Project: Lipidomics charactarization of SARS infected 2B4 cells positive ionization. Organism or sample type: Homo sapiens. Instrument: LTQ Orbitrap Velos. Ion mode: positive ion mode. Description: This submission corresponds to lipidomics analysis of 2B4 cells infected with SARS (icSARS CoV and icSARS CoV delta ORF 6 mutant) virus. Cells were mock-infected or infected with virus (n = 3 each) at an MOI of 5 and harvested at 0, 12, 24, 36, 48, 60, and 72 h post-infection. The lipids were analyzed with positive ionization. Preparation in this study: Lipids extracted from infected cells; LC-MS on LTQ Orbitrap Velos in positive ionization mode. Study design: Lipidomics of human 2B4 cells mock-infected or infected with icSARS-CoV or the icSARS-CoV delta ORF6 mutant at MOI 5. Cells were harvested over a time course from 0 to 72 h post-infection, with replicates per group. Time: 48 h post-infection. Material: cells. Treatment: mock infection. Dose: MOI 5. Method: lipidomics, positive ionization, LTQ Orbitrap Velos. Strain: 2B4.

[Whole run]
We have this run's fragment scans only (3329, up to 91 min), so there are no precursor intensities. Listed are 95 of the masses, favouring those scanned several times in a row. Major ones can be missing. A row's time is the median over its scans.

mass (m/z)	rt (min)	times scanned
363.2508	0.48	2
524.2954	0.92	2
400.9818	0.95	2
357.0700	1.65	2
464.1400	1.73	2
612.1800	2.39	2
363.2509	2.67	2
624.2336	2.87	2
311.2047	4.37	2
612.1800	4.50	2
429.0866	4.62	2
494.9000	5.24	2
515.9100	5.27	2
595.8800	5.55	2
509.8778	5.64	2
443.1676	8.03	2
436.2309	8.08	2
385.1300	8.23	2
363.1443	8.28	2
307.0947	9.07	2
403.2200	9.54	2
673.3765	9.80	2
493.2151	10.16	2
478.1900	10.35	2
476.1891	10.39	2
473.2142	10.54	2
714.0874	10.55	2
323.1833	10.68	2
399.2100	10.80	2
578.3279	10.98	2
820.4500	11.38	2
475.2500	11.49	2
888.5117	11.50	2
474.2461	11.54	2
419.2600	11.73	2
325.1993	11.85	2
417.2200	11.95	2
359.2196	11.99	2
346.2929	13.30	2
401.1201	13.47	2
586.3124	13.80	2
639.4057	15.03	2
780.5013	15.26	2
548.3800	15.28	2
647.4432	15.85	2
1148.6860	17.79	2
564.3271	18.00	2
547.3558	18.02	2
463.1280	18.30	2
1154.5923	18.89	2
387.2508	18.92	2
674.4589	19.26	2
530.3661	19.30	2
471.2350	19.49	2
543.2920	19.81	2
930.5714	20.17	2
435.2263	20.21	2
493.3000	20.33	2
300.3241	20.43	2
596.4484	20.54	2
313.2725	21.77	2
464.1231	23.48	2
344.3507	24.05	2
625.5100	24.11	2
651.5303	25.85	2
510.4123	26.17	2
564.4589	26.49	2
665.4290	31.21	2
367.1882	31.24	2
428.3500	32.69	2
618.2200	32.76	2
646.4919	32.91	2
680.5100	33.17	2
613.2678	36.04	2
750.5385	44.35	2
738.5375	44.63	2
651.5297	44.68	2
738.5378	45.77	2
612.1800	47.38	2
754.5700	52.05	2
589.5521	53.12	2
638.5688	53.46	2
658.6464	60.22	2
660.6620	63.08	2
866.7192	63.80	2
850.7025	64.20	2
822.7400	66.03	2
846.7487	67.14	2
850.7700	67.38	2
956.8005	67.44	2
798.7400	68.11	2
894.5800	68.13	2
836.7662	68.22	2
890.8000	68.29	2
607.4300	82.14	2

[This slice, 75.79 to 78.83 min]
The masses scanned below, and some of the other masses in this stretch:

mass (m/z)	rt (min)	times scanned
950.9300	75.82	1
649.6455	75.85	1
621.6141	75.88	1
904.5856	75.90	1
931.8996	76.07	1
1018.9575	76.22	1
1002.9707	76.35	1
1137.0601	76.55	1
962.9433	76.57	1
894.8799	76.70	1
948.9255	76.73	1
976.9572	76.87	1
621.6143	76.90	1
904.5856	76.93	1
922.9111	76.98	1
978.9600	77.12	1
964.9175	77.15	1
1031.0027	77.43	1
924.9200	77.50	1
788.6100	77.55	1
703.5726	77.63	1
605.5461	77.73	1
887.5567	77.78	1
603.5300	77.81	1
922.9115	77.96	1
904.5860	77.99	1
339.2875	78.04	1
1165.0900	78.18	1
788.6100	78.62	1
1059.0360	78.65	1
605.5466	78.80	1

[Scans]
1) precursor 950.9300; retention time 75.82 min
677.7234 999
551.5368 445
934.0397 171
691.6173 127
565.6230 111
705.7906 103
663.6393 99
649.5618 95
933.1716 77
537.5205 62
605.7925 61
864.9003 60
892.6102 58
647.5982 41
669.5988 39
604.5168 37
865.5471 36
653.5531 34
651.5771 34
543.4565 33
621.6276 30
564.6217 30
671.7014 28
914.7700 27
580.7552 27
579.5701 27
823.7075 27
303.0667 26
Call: Ion formula probably C61H122NO5+. The selected precursor is its M+2 isotope peak.

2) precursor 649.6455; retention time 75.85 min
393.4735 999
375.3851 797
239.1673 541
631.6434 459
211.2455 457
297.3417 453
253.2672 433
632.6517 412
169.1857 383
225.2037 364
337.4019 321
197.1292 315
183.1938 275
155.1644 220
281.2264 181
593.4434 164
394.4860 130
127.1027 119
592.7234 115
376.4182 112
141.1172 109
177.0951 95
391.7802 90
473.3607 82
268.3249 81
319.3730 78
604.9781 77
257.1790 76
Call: Ion formula probably C43H85O3+. This scan alone may not settle the call. Some main peaks are unassigned, so the spectrum may be mixed.

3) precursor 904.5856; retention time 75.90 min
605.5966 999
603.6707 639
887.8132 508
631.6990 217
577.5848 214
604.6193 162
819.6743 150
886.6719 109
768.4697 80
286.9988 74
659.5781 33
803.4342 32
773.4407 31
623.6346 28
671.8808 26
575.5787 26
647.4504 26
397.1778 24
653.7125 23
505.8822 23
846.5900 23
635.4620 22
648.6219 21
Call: Tentatively the lipid PI 38:4 (C47H83O13P, [M+NH4]+).

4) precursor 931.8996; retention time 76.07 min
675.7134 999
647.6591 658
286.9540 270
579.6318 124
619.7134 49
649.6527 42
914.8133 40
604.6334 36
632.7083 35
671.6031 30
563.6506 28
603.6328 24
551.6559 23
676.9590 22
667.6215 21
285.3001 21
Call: Ion formula probably C61H119O5+. This scan alone may not settle the call. Some main peaks are unassigned, so the spectrum may be mixed.

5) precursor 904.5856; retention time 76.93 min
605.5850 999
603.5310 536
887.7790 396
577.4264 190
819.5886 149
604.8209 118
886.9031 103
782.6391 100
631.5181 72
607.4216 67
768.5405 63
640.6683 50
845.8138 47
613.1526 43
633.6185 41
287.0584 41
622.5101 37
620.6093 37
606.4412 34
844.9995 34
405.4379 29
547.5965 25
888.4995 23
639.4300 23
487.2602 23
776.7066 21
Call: Tentatively the lipid PI 38:4 (C47H83O13P, [M+NH4]+). This scan alone may not settle the call. Estimated probability 0.53.
Peaks: 577.4264: C31H61O9+ | 603.5310: C39H71O4+ | 605.5850: C40H77O3+ | 631.5181: C40H72O3P+

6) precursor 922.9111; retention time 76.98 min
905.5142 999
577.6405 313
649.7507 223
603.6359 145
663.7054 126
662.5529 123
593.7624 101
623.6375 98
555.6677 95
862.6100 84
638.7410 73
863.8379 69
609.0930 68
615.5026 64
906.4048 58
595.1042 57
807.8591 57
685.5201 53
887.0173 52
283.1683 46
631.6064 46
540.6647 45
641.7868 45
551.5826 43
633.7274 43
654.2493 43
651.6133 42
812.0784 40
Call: Ion formula probably C59H120NO5+. This scan alone may not settle the call.

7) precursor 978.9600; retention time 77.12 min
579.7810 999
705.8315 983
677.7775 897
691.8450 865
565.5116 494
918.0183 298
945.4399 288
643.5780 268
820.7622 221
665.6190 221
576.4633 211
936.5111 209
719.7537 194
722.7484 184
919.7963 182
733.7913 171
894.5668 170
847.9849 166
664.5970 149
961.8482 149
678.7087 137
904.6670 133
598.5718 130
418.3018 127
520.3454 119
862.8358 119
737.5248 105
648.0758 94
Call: Ion formula probably C63H126NO5+. The selected precursor is its M+2 isotope peak.

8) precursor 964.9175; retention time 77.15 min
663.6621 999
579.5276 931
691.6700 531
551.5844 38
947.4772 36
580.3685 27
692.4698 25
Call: Ion formula probably C61H122NO6+. This scan alone may not settle the call.

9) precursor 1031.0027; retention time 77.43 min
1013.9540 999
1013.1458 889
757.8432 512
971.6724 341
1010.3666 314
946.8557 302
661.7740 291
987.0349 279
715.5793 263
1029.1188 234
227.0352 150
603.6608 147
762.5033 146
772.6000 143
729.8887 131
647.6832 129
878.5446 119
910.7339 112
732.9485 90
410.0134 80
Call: Ion formula probably C67H132NO5+. This scan alone may not settle the call. Some main peaks are unassigned, so the spectrum may be mixed.

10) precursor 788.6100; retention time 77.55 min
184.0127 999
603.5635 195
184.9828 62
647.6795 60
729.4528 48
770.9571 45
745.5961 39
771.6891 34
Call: Ion formula probably C44H87NO8P+. Estimated probability 0.76.
Peaks: 184.9828: C3H6O7P+

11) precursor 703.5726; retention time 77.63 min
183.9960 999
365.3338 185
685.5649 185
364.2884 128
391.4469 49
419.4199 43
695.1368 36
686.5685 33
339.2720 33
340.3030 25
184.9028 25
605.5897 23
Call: Ion formula probably C39H80N2O6P+. This scan alone may not settle the call.

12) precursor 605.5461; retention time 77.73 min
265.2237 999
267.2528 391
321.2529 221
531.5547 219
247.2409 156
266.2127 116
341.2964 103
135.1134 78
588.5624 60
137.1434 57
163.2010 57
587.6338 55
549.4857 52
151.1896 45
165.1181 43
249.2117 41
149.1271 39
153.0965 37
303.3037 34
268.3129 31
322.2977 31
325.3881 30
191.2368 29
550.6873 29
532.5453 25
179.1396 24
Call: Ion formula probably C39H73O4+.

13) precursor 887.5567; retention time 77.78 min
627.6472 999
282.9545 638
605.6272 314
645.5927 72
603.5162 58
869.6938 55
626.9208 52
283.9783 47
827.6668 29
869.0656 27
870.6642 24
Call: Ion formula C45H85NaO13P+; adduct and structure open. This scan alone may not settle the call.

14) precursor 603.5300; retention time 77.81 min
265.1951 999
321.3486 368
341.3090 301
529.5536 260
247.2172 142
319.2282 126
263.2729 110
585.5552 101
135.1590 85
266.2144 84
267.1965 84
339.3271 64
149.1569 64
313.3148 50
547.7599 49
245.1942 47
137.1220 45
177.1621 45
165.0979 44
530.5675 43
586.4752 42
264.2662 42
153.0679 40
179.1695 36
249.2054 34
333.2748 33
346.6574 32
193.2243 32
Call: Ion formula probably C39H71O4+.

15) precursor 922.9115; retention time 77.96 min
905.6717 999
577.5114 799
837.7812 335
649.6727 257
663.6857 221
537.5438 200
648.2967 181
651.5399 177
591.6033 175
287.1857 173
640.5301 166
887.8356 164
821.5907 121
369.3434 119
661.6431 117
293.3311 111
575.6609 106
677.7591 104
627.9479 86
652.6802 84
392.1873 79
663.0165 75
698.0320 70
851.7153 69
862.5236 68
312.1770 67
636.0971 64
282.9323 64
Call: Ion formula probably C59H120NO5+. This scan alone may not settle the call. Some main peaks are unassigned, so the spectrum may be mixed.

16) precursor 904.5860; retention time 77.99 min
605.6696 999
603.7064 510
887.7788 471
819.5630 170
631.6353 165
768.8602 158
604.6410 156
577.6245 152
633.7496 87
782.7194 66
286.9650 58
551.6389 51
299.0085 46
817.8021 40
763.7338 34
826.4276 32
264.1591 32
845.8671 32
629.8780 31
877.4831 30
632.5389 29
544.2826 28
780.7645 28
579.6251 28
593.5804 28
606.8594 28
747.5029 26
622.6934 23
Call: Ion formula probably C47H87NO13P+. Some main peaks are unassigned, so the spectrum may be mixed.

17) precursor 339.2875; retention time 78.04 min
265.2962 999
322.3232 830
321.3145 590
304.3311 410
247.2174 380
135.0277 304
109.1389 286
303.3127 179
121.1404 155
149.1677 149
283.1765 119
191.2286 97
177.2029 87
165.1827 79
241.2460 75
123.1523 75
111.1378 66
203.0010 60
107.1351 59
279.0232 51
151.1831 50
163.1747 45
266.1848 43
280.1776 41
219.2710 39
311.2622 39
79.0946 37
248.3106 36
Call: Ion formula C21H39O3+; adduct and structure open. This scan alone may not settle the call. Some main peaks are unassigned, so the spectrum may be mixed.

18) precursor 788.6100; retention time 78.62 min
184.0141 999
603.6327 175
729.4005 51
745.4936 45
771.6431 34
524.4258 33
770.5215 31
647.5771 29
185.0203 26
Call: Tentatively the lipid PC 36:1 (C44H86NO8P, [M+H]+). This scan alone may not settle the call. Estimated probability 0.65.
Peaks: 184.0141: C7H7NO3P+

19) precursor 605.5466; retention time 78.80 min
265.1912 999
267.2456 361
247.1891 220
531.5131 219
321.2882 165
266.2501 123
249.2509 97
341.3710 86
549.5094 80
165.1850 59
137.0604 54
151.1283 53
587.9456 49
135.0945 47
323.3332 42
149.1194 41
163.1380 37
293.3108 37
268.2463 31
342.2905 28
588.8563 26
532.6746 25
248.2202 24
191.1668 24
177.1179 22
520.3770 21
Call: Ion formula probably C39H73O4+. This scan alone may not settle the call.

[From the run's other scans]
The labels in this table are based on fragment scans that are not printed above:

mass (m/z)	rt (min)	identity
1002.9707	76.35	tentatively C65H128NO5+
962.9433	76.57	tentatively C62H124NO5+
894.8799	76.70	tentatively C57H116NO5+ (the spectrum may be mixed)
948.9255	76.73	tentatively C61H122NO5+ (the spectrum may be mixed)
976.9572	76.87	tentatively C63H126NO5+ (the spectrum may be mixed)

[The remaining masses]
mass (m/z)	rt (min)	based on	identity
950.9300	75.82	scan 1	perhaps an isotope peak of C61H122NO5+
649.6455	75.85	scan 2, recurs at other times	tentatively C43H85O3+ (the spectrum may be mixed) (perhaps background, or a peak's tail)
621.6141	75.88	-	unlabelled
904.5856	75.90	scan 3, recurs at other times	tentatively PI 38:4, C47H83O13P [M+NH4]+ (perhaps background, or a peak's tail)
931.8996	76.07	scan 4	tentatively C61H119O5+ (the spectrum may be mixed)
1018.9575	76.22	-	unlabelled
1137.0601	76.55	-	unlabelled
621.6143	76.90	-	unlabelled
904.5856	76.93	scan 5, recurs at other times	tentatively PI 38:4, C47H83O13P [M+NH4]+ (perhaps background, or a peak's tail)
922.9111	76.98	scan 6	tentatively C59H120NO5+
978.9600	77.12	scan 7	perhaps an isotope peak of C63H126NO5+
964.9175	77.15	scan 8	tentatively C61H122NO6+
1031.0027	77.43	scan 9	tentatively C67H132NO5+ (the spectrum may be mixed)
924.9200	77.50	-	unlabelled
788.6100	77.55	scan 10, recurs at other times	tentatively C44H87NO8P+ (perhaps background, or a peak's tail)
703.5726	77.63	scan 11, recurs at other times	tentatively C39H80N2O6P+ (perhaps background, or a peak's tail)
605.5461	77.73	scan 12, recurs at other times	tentatively C39H73O4+ (perhaps background, or a peak's tail)
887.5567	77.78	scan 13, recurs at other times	probably C45H85NaO13P+ (perhaps background, or a peak's tail)
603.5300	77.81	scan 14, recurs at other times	tentatively C39H71O4+ (perhaps background, or a peak's tail)
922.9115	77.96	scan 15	tentatively C59H120NO5+ (the spectrum may be mixed)
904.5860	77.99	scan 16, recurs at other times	tentatively C47H87NO13P+ (the spectrum may be mixed) (perhaps background, or a peak's tail)
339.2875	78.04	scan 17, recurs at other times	probably C21H39O3+ (the spectrum may be mixed) (perhaps background, or a peak's tail)
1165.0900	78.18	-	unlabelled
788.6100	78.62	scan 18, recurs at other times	tentatively PC 36:1, C44H86NO8P [M+H]+ (perhaps background, or a peak's tail)
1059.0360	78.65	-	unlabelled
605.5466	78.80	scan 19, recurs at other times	tentatively C39H73O4+ (perhaps background, or a peak's tail)